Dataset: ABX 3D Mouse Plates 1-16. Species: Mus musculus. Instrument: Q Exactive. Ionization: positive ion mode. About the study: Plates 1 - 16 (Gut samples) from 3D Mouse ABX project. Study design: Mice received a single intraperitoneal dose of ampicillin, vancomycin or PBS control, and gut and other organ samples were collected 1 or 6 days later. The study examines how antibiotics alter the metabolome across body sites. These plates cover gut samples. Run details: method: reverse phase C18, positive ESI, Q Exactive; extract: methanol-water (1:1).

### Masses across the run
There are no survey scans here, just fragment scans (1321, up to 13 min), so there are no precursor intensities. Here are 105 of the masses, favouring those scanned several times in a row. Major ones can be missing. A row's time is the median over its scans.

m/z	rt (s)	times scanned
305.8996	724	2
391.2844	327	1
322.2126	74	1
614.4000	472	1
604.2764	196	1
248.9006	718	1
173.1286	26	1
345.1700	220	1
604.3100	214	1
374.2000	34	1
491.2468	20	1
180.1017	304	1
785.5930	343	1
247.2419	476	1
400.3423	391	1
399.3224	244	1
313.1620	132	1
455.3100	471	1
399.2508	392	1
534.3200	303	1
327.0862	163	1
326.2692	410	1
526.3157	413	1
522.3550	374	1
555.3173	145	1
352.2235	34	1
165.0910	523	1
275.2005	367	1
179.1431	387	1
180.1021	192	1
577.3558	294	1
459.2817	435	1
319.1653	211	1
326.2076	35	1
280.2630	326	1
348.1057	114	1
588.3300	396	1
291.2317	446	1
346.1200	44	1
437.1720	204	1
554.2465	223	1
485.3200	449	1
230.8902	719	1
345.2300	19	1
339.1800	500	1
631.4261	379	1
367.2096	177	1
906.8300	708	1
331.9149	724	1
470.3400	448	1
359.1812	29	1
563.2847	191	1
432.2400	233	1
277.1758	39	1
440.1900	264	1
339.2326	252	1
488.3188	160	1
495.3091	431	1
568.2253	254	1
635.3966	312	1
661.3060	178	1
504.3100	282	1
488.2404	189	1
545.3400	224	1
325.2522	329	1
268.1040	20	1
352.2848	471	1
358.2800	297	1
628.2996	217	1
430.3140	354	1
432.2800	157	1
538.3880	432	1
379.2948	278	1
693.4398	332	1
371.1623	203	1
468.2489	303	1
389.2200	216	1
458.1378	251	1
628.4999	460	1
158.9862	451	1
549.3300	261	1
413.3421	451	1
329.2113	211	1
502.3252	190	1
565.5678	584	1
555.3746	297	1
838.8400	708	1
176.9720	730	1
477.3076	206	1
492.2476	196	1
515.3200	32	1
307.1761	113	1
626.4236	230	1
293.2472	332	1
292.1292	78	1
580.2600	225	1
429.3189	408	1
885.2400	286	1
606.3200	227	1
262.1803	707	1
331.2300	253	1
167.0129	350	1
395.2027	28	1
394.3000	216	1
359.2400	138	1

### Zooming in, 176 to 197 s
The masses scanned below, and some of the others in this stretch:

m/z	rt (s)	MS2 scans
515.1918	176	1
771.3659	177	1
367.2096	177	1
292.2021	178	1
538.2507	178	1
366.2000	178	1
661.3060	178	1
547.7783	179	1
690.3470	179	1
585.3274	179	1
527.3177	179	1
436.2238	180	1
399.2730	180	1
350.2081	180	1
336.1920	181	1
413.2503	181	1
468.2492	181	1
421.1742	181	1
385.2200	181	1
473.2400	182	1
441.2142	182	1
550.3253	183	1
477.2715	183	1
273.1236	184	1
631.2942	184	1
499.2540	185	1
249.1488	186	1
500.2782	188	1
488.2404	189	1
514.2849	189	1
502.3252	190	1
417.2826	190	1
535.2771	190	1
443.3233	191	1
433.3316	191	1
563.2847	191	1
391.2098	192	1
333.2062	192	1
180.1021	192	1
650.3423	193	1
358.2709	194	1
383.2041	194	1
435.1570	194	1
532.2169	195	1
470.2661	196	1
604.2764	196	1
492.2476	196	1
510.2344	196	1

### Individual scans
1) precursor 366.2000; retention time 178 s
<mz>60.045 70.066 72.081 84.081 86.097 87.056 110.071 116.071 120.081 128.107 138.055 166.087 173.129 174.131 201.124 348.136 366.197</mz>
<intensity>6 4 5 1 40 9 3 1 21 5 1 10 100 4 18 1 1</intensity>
Tentatively Ser-Leu-Phe, CC(C)CC(NC(=O)C(N)CO)C(=O)NC(Cc1ccccc1)C(=O)O or a related isomer (C18H27N3O5, [M+H]+). Class: Polypeptides.
Peaks:
  201.124 = C9H17N2O3+ (C9H11NO2 lost)
  173.129 = C8H17N2O2+ (C10H11NO3 lost)
  166.087 = C9H12NO2+
  128.107 = C7H14NO+
  120.081 = C8H10N+
  87.056 = C3H7N2O+
  86.097 = C5H12N+
  72.081 = C4H10N+
  70.066 = C4H8N+
  60.045 = C2H6NO+
Possible structures for C18H27N3O5 [M+H]+ (probability):
  Ser-Leu-Phe, CC(C)CC(NC(=O)C(N)CO)C(=O)NC(Cc1ccccc1)C(=O)O, p=0.26
  Ser-Ile-Phe, CCC(C)C(NC(=O)C(N)CO)C(=O)NC(Cc1ccccc1)C(=O)O, p=0.07
  something else, p=0.67

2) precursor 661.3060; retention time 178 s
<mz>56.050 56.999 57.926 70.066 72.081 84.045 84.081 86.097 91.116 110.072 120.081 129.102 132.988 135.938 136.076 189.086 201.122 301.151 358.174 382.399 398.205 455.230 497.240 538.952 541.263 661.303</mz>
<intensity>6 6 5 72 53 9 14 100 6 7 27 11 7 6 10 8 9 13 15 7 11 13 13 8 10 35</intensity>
C30H46N4NaO11+; most likely C30H46N4O11 as [M+Na]+. No structure assigned. This scan alone may not settle the call.
Peaks:
  661.303 = C30H46N4NaO11+ precursor
  398.205 = C20H29N3NaO4+
  358.174 = C17H25N3NaO4+
  301.151 = C12H21N4O5+
  136.076 = C8H10NO+
  132.988 = C2HN2O5+
  129.102 = C6H13N2O+
  120.081 = C8H10N+
  110.072 = C5H8N3+
  86.097 = C5H12N+
  84.081 = C5H10N+
  84.045 = C4H6NO+
  72.081 = C4H10N+
  70.066 = C4H8N+
  56.050 = C3H6N+
Possible structures for C30H46N4O11 [M+Na]+ (probability):
  CC(C)CC(NC(=O)C(NCC(=O)C(O)C(O)C(O)CO)C(C)O)C(=O)NC(Cc1ccccc1)C(=O)N1CCCC1C(=O)O (in silico), p=0.08
  CC(C)CC(NC(=O)C1CCCN1C(=O)C(NCC(=O)C(O)C(O)C(O)CO)C(C)O)C(=O)NC(Cc1ccccc1)C(=O)O (in silico), p=0.06
  something else, p=0.86

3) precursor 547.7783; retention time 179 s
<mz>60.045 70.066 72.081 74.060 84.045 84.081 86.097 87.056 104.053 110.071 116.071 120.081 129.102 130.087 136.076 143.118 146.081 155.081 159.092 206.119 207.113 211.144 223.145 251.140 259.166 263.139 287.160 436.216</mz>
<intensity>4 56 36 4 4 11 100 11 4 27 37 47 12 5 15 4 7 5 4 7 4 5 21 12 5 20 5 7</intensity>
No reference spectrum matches. No confident formula. Small ions: 146.081 C6H12NO3+, 136.076 C8H10NO+, 129.102 C6H13N2O+, 120.081 C8H10N+, 116.071 C5H10NO2+, 110.071 C5H8N3+, 87.056 C3H7N2O+, 86.097 C5H12N+, 84.081 C5H10N+, 72.081 C4H10N+, 70.066 C4H8N+.

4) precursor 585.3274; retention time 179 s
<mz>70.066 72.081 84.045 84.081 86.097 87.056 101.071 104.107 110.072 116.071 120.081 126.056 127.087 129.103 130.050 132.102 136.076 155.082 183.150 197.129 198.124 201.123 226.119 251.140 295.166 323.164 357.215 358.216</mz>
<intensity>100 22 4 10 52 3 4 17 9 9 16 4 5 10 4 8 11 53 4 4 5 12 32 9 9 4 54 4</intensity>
C26H45N6O9+; most likely C26H44N6O9 as [M+H]+. No structure assigned. Class: Polypeptides.
Peaks:
  357.215 = C16H29N4O5+
  295.166 = C15H23N2O4+
  251.140 = C13H19N2O3+
  226.119 = C10H16N3O3+
  201.123 = C9H17N2O3+
  198.124 = C9H16N3O2+
  183.150 = C10H19N2O+
  155.082 = C7H11N2O2+
  136.076 = C8H10NO+
  132.102 = C6H14NO2+
  129.103 = C6H13N2O+
  127.087 = C6H11N2O+
  120.081 = C8H10N+
  116.071 = C5H10NO2+
  110.072 = C5H8N3+
  104.107 = C5H14NO+
  101.071 = C4H9N2O+
  86.097 = C5H12N+
  84.081 = C5H10N+
  72.081 = C4H10N+
  70.066 = C4H8N+

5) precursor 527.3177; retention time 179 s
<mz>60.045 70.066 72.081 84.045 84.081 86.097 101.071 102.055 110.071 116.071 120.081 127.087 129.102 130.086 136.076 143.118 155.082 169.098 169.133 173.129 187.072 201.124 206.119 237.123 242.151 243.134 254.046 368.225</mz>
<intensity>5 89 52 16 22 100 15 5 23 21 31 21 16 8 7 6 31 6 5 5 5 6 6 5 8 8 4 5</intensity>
C24H43N6O7+; most likely C24H42N6O7 as [M+H]+. No structure assigned. Class: Polypeptides.
Peaks:
  243.134 = C11H19N2O4+
  242.151 = C11H20N3O3+
  237.123 = C12H17N2O3+
  206.119 = C12H16NO2+
  201.124 = C9H17N2O3+
  187.072 = C7H11N2O4+
  173.129 = C8H17N2O2+
  169.133 = C9H17N2O+
  169.098 = C8H13N2O2+
  155.082 = C7H11N2O2+
  143.118 = C7H15N2O+
  136.076 = C8H10NO+
  130.086 = C6H12NO2+
  129.102 = C6H13N2O+
  127.087 = C6H11N2O+
  120.081 = C8H10N+
  116.071 = C5H10NO2+
  110.071 = C5H8N3+
  102.055 = C4H8NO2+
  101.071 = C4H9N2O+
  86.097 = C5H12N+
  84.081 = C5H10N+
  84.045 = C4H6NO+
  72.081 = C4H10N+
  70.066 = C4H8N+
  60.045 = C2H6NO+

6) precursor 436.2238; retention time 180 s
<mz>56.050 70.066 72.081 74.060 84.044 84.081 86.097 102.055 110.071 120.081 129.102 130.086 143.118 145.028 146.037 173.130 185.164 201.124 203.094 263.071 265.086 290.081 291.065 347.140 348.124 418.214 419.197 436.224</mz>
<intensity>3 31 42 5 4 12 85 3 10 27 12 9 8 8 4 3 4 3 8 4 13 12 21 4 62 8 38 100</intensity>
C25H30N3O4+; most likely C25H29N3O4 as [M+H]+. No structure assigned.
Peaks:
  436.224 = C25H30N3O4+ precursor
  419.197 = C25H27N2O4+ (NH3 lost)
  418.214 = C25H28N3O3+ (H2O lost)
  348.124 = C21H18NO4+ (C4H12N2 lost)
  347.140 = C21H19N2O3+ (C4H11NO lost)
  291.065 = C18H11O4+ (C7H19N3 lost)
  290.081 = C18H12NO3+ (C7H18N2O lost)
  265.086 = C17H13O3+ (C8H17N3O lost)
  263.071 = C17H11O3+ (C8H19N3O lost)
  185.164 = C10H21N2O+
  145.028 = C9H5O2+
  143.118 = C7H15N2O+
  130.086 = C6H12NO2+
  129.102 = C6H13N2O+
  120.081 = C8H10N+
  110.071 = C5H8N3+
  86.097 = C5H12N+
  84.081 = C5H10N+
  84.044 = C4H6NO+
  74.060 = C3H8NO+
  72.081 = C4H10N+
  70.066 = C4H8N+
Possible structures for C25H29N3O4 [M+H]+ (probability):
  Cadabicine, O=C1C=Cc2ccc(O)c(c2)Oc2ccc(cc2)C=CC(=O)NCCCNCCCCN1, p=0.22
  O=C1C=Cc2ccc(cc2)Oc2cc(ccc2O)C=CC(=O)NCCCNCCCCN1 (in silico), p=0.06
  something else, p=0.72

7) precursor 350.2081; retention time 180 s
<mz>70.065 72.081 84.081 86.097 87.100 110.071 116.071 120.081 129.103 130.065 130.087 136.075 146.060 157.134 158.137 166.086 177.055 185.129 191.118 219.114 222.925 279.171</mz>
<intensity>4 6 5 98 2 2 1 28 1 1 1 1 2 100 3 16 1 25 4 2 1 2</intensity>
C18H28N3O4+; most likely C18H27N3O4 as [M+H]+. No structure assigned. Class: Polypeptides.
Peaks:
  185.129 = C9H17N2O2+ (C9H11NO2 lost)
  166.086 = C9H12NO2+ (C9H16N2O2 lost)
  157.134 = C8H17N2O+ (C10H11NO3 lost)
  120.081 = C8H10N+
  86.097 = C5H12N+
  84.081 = C5H10N+
  72.081 = C4H10N+
  70.065 = C4H8N+
Possible structures for C18H27N3O4 [M+H]+ (probability):
  Ala-Ile-Phe, CCC(C)C(NC(=O)C(C)N)C(=O)NC(Cc1ccccc1)C(=O)O, p=0.08
  Leu-Ala-Phe, CC(C)CC(N)C(=O)NC(C)C(=O)NC(Cc1ccccc1)C(=O)O, p=0.05
  something else, p=0.87

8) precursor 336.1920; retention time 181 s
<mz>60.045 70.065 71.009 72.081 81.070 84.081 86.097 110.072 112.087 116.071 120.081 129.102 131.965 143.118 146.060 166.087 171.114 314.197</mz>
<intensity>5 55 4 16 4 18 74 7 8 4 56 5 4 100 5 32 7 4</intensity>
C17H26N3O4+; most likely C17H25N3O4 as [M+H]+. No structure assigned.
Peaks:
  171.114 = C8H15N2O2+ (C9H11NO2 lost)
  166.087 = C9H12NO2+ (C8H14N2O2 lost)
  146.060 = C9H8NO+ (C8H18N2O3 lost)
  143.118 = C7H15N2O+ (C10H11NO3 lost)
  129.102 = C6H13N2O+
  120.081 = C8H10N+
  112.087 = C5H10N3+
  110.072 = C5H8N3+
  86.097 = C5H12N+
  84.081 = C5H10N+
  81.070 = C6H9+
  72.081 = C4H10N+
  70.065 = C4H8N+
  60.045 = C2H6NO+
Possible structures for C17H25N3O4 [M+H]+ (probability):
  Gly-Ile-Phe, CCC(C)C(NC(=O)CN)C(=O)NC(Cc1ccccc1)C(=O)O, p=0.22
  Gly-Leu-Phe, CC(C)CC(NC(=O)CN)C(=O)NC(Cc1ccccc1)C(=O)O, p=0.19
  something else, p=0.59

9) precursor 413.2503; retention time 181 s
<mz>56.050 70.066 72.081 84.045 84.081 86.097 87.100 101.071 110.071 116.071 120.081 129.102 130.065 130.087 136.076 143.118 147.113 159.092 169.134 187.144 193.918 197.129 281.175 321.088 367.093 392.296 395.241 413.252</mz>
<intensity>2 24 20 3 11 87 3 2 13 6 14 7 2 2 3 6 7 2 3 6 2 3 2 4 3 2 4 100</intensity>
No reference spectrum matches. Tentative formulas, best first: C18H33N6O5+ 0.44. Small ions: 147.113 C6H15N2O2+, 143.118 C7H15N2O+, 129.102 C6H13N2O+, 120.081 C8H10N+, 116.071 C5H10NO2+, 110.071 C5H8N3+, 86.097 C5H12N+, 84.081 C5H10N+, 72.081 C4H10N+, 70.066 C4H8N+.

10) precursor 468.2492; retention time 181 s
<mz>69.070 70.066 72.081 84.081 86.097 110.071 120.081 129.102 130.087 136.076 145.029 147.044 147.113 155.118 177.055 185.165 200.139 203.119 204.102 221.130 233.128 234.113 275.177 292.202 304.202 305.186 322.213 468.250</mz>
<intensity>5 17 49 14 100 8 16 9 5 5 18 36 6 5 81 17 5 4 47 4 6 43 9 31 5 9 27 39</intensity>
Tentatively COc1cc(C=CC(=O)N(CCCCN)CCCNC(=O)C=Cc2ccc(O)cc2)ccc1O or a related isomer (C26H33N3O5, [M+H]+). Class: Cinnamic acids and derivatives.
Peaks:
  468.250 = C26H34N3O5+ precursor
  322.213 = C17H28N3O3+ (C9H6O2 lost)
  305.186 = C17H25N2O3+ (C9H9NO2 lost)
  304.202 = C17H26N3O2+ (C9H8O3 lost)
  292.202 = C16H26N3O2+ (C10H8O3 lost)
  275.177 = C16H23N2O2+ (C10H11NO3 lost)
  234.113 = C13H16NO3+
  233.128 = C13H17N2O2+
  204.102 = C12H14NO2+
  203.119 = C12H15N2O+
  200.139 = C9H18N3O2+
  185.165 = C10H21N2O+
  177.055 = C10H9O3+
  155.118 = C8H15N2O+
  147.113 = C6H15N2O2+
  147.044 = C9H7O2+
  145.029 = C9H5O2+
  136.076 = C8H10NO+
  130.087 = C6H12NO2+
  129.102 = C6H13N2O+
  120.081 = C8H10N+
  110.071 = C5H8N3+
  86.097 = C5H12N+
  84.081 = C5H10N+
  72.081 = C4H10N+
  70.066 = C4H8N+
  69.070 = C5H9+
Possible structures for C26H33N3O5 [M+H]+ (probability):
  COc1cc(C=CC(=O)N(CCCCN)CCCNC(=O)C=Cc2ccc(O)cc2)ccc1O, p=0.08
  COc1cc(C=CC(=O)NCCCCNCCCNC(=O)C=Cc2ccc(O)cc2)ccc1O, p=0.07
  COc1cc(C=CC(=O)NCCCN(CCCCN)C(=O)C=Cc2ccc(O)cc2)ccc1O, p=0.06
  COc1cc(C=CC(=O)NCCCNCCCCNC(=O)C=Cc2ccc(O)cc2)ccc1O, p=0.06
  something else, p=0.73

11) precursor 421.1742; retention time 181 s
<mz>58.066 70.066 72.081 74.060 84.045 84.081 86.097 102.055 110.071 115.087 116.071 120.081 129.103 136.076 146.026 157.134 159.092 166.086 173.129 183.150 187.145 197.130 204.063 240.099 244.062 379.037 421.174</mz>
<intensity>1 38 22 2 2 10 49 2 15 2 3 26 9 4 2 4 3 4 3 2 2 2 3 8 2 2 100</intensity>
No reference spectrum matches. No confident formula. Small ions: 159.092 C10H11N2+, 157.134 C8H17N2O+, 136.076 C8H10NO+, 129.103 C6H13N2O+, 120.081 C8H10N+, 116.071 C5H10NO2+, 110.071 C5H8N3+, 86.097 C5H12N+, 84.081 C5H10N+, 72.081 C4H10N+, 70.066 C4H8N+.

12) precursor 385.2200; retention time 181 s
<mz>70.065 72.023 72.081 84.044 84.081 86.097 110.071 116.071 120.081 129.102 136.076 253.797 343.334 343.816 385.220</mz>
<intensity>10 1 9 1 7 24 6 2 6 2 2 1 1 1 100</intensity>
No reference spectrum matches. Tentative formulas, best first: C16H29N6O5+ 0.15. Small ions: 136.076 C8H10NO+, 129.102 C6H13N2O+, 120.081 C8H10N+, 116.071 C5H10NO2+, 110.071 C5H8N3+, 86.097 C5H12N+, 84.081 C5H10N+, 84.044 C4H6NO+, 72.081 C4H10N+, 70.065 C4H8N+.

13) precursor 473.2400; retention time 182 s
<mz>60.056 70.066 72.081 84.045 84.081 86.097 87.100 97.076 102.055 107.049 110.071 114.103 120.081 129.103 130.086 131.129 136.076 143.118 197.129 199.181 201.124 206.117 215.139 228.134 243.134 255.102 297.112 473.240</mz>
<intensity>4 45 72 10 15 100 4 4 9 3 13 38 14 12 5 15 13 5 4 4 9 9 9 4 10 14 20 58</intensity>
Best ion formula, uncertain: C24H33N4O6+. Another ion of the same compound would help confirm this.
Peaks:
  473.240 = C24H33N4O6+ precursor
  297.112 = C18H17O4+ (C6H16N4O2 lost)
  255.102 = C16H15O3+
  243.134 = C11H19N2O4+
  228.134 = C10H18N3O3+
  215.139 = C10H19N2O3+
  206.117 = C12H16NO2+
  201.124 = C9H17N2O3+
  199.181 = C11H23N2O+
  143.118 = C7H15N2O+
  136.076 = C8H10NO+
  131.129 = C5H15N4+
  130.086 = C6H12NO2+
  129.103 = C6H13N2O+
  120.081 = C8H10N+
  114.103 = C5H12N3+
  110.071 = C5H8N3+
  102.055 = C4H8NO2+
  97.076 = C5H9N2+
  86.097 = C5H12N+
  84.081 = C5H10N+
  84.045 = C4H6NO+
  72.081 = C4H10N+
  70.066 = C4H8N+

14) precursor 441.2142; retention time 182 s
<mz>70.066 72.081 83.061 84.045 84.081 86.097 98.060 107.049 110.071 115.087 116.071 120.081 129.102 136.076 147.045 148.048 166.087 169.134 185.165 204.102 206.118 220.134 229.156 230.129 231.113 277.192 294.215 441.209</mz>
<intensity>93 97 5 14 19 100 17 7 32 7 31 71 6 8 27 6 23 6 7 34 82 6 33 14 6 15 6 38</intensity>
Best ion formula, uncertain: C23H29N4O5+. This scan alone may not settle the call.
Peaks:
  277.192 = C16H25N2O2+ (C7H4N2O3 lost)
  231.113 = C13H15N2O2+
  230.129 = C13H16N3O+
  229.156 = C11H21N2O3+
  220.134 = C13H18NO2+
  206.118 = C12H16NO2+
  204.102 = C12H14NO2+
  185.165 = C10H21N2O+
  169.134 = C9H17N2O+
  166.087 = C9H12NO2+
  147.045 = C9H7O2+
  136.076 = C8H10NO+
  129.102 = C6H13N2O+
  120.081 = C8H10N+
  116.071 = C5H10NO2+
  115.087 = C5H11N2O+
  110.071 = C5H8N3+
  107.049 = C7H7O+
  98.060 = C5H8NO+
  86.097 = C5H12N+
  84.081 = C5H10N+
  84.045 = C4H6NO+
  83.061 = C4H7N2+
  72.081 = C4H10N+
  70.066 = C4H8N+

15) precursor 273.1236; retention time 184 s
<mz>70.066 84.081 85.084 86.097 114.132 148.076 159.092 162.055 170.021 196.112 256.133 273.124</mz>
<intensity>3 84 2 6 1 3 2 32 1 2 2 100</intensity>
Ion formula C15H17N2O3+; adduct and structure open.
Peaks:
  273.124 = C15H17N2O3+ precursor
  162.055 = C9H8NO2+ (C6H9NO lost)
  86.097 = C5H12N+ (C10H5NO3 lost)
  84.081 = C5H10N+ (C10H7NO3 lost)
Possible structures for C15H16N2O3 [M+H]+ (probability):
  N-(2-oxochromen-6-yl)piperidine-2-carboxamide, O=C(Nc1ccc2oc(=O)ccc2c1)C1CCCCN1, p=0.10
  something else, p=0.90

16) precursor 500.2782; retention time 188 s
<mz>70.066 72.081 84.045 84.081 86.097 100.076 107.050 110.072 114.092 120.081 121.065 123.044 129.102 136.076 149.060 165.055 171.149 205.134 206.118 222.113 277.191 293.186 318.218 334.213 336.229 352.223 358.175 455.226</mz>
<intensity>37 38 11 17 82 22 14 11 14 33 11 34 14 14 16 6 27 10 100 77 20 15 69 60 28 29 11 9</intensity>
C27H38N3O6+; most likely C27H37N3O6 as [M+H]+. No structure assigned. Class: Phenols.
Peaks:
  358.175 = C19H24N3O4+ (C8H14O2 lost)
  352.223 = C18H30N3O4+ (C9H8O2 lost)
  336.229 = C18H30N3O3+ (C9H8O3 lost)
  334.213 = C18H28N3O3+ (C9H10O3 lost)
  318.218 = C18H28N3O2+ (C9H10O4 lost)
  293.186 = C16H25N2O3+
  277.191 = C16H25N2O2+
  222.113 = C12H16NO3+
  206.118 = C12H16NO2+
  205.134 = C12H17N2O+
  171.149 = C9H19N2O+
  165.055 = C9H9O3+
  149.060 = C9H9O2+
  136.076 = C8H10NO+
  129.102 = C6H13N2O+
  123.044 = C7H7O2+
  121.065 = C8H9O+
  120.081 = C8H10N+
  114.092 = C6H12NO+
  110.072 = C5H8N3+
  107.050 = C7H7O+
  100.076 = C5H10NO+
  86.097 = C5H12N+
  84.081 = C5H10N+
  84.045 = C4H6NO+
  72.081 = C4H10N+
  70.066 = C4H8N+
Possible structures for C27H37N3O6 [M+H]+ (probability):
  CC(=O)NCCCCN(CCCNC(=O)CCc1ccc(O)cc1)C(=O)CCc1ccc(O)c(O)c1 (in silico), p=0.11
  CC(=O)NCCCCN(CCCNC(=O)CCc1ccc(O)c(O)c1)C(=O)CCc1ccc(O)cc1 (in silico), p=0.03
  something else, p=0.86

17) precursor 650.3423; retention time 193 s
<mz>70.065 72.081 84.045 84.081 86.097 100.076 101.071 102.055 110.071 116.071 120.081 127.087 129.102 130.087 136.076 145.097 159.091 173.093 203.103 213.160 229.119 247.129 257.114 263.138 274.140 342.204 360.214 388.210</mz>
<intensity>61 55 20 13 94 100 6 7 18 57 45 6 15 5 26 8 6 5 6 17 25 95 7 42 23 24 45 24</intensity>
C31H48N5O10+; most likely C31H47N5O10 as [M+H]+. No structure assigned.
Peaks:
  360.214 = C16H30N3O6+
  274.140 = C11H20N3O5+
  263.138 = C14H19N2O3+
  257.114 = C11H17N2O5+
  247.129 = C10H19N2O5+
  229.119 = C10H17N2O4+
  213.160 = C11H21N2O2+
  203.103 = C8H15N2O4+
  173.093 = C7H13N2O3+
  159.091 = C10H11N2+
  145.097 = C6H13N2O2+
  136.076 = C8H10NO+
  130.087 = C6H12NO2+
  129.102 = C6H13N2O+
  127.087 = C6H11N2O+
  120.081 = C8H10N+
  116.071 = C5H10NO2+
  110.071 = C5H8N3+
  102.055 = C4H8NO2+
  101.071 = C4H9N2O+
  100.076 = C5H10NO+
  86.097 = C5H12N+
  84.081 = C5H10N+
  84.045 = C4H6NO+
  72.081 = C4H10N+
  70.065 = C4H8N+

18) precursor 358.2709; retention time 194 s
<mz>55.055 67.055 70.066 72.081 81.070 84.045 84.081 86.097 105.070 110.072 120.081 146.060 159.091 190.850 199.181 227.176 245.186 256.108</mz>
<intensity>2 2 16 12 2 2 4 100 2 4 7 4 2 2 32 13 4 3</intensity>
C18H36N3O4+; most likely C18H35N3O4 as [M+H]+. No structure assigned.
Peaks:
  227.176 = C12H23N2O2+ (C6H13NO2 lost)
  199.181 = C11H23N2O+ (C7H13NO3 lost)
  120.081 = C8H10N+
  86.097 = C5H12N+
  84.081 = C5H10N+
  72.081 = C4H10N+
  70.066 = C4H8N+
Possible structures for C18H35N3O4 [M+H]+ (probability):
  Leu-leu-leu, CC(C)CC(N)C(=O)NC(CC(C)C)C(=O)NC(CC(C)C)C(=O)O, p=0.15
  Ile-Ile-Ile, CCC(C)C(N)C(=O)NC(C(=O)NC(C(=O)O)C(C)CC)C(C)CC, p=0.04
  something else, p=0.81

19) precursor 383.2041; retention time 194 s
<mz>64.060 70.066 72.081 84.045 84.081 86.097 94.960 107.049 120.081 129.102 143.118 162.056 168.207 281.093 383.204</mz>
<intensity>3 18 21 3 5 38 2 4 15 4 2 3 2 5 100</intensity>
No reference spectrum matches. Tentative formulas, best first: C16H27N6O5+ 0.31. Small ions: 143.118 C7H15N2O+, 129.102 C6H13N2O+, 120.081 C8H10N+, 86.097 C5H12N+, 84.081 C5H10N+, 84.045 C4H6NO+, 72.081 C4H10N+, 70.066 C4H8N+.

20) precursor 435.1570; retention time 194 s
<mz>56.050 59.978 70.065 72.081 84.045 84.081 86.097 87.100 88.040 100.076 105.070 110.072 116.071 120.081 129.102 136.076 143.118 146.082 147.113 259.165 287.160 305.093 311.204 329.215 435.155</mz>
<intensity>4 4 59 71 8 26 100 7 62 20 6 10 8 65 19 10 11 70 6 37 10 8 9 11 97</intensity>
C19H28N2NaO6S+; most likely C19H28N2O6S as [M+Na]+. No structure assigned. This scan alone may not settle the call.
Peaks:
  435.155 = C19H28N2NaO6S+ precursor
  305.093 = C13H18N2NaO3S+ (C6H10O3 lost)
  287.160 = C13H23N2O5+ (C6H5NaOS lost)
  259.165 = C12H23N2O4+ (C7H5NaO2S lost)
  147.113 = C6H15N2O2+
  146.082 = C6H12NO3+
  143.118 = C7H15N2O+
  136.076 = C8H10NO+
  129.102 = C6H13N2O+
  120.081 = C8H10N+
  116.071 = C5H10NO2+
  105.070 = C8H9+
  100.076 = C5H10NO+
  88.040 = C3H6NO2+
  86.097 = C5H12N+
  84.081 = C5H10N+
  84.045 = C4H6NO+
  72.081 = C4H10N+
  70.065 = C4H8N+
  56.050 = C3H6N+
Possible structures for C19H28N2O6S [M+Na]+ (probability):
  CC(C)(CO)C(O)C(=O)NCCC(=O)NCCSC(=O)C(O)c1ccccc1 (in silico), p=0.13
  CC(C)(CO)C(O)C(=O)NCCC(=O)NCCSC(=O)Cc1ccc(O)cc1 (in silico), p=0.04
  something else, p=0.83

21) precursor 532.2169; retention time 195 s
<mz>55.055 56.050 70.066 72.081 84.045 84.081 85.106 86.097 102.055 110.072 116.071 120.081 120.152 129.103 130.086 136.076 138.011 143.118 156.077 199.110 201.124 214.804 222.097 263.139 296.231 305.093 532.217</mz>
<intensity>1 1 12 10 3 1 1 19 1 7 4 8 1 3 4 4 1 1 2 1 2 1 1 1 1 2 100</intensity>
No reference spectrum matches. No confident formula. Small ions: 156.077 C6H10N3O2+, 136.076 C8H10NO+, 129.103 C6H13N2O+, 120.081 C8H10N+, 116.071 C5H10NO2+, 110.072 C5H8N3+, 102.055 C4H8NO2+, 86.097 C5H12N+, 84.081 C5H10N+, 84.045 C4H6NO+, 72.081 C4H10N+, 70.066 C4H8N+, 56.050 C3H6N+.

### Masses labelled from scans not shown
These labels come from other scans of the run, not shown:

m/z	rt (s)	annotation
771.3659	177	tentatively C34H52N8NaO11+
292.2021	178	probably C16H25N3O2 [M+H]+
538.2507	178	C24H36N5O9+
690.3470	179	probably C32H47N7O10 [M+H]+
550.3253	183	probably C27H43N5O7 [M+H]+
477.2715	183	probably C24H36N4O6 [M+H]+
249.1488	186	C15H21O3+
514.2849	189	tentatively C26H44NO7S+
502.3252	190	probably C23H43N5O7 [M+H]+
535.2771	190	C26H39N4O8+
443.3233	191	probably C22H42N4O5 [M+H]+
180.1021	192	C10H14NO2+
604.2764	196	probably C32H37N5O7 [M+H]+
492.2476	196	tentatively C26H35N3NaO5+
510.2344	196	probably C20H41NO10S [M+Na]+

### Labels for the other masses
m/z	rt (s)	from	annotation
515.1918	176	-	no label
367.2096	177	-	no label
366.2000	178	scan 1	tentatively Ser-Leu-Phe or an isomer, C18H27N3O5 [M+H]+
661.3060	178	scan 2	probably C30H46N4O11 [M+Na]+
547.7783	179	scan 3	no label
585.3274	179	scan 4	probably C26H44N6O9 [M+H]+
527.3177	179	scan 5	probably C24H42N6O7 [M+H]+
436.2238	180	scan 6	probably C25H29N3O4 [M+H]+
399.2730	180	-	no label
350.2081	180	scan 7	probably C18H27N3O4 [M+H]+
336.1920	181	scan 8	probably C17H25N3O4 [M+H]+
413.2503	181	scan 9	no label
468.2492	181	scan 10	tentatively COc1cc(C=CC(=O)N(CCCCN)CCCNC(=O)C=Cc2ccc(O)cc2)ccc1O or an isomer, C26H33N3O5 [M+H]+
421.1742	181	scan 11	no label
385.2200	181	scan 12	no label
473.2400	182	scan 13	tentatively C24H33N4O6+
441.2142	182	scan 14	tentatively C23H29N4O5+
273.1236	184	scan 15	C15H17N2O3+
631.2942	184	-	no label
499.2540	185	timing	probably [M+Na]+ of the molecule that gives 477.2715 (C24H36N4O6)
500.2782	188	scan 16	probably C27H37N3O6 [M+H]+
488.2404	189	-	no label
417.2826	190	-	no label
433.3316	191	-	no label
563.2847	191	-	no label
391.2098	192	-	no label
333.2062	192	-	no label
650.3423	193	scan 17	probably C31H47N5O10 [M+H]+
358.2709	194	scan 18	probably C18H35N3O4 [M+H]+
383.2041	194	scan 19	no label
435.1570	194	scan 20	probably C19H28N2O6S [M+Na]+
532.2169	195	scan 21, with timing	probably [M+2Na-H]+ of the molecule that gives 510.2344 (C20H41NO10S)
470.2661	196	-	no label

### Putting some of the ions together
- At 183 s, 2 masses probably come from one molecule, C24H36N4O6: 477.2715 [M+H]+ and 499.2540 [M+Na]+.
- At 196 s, 2 masses probably come from one molecule, C20H41NO10S: 510.2344 [M+Na]+ and 532.2169 [M+2Na-H]+.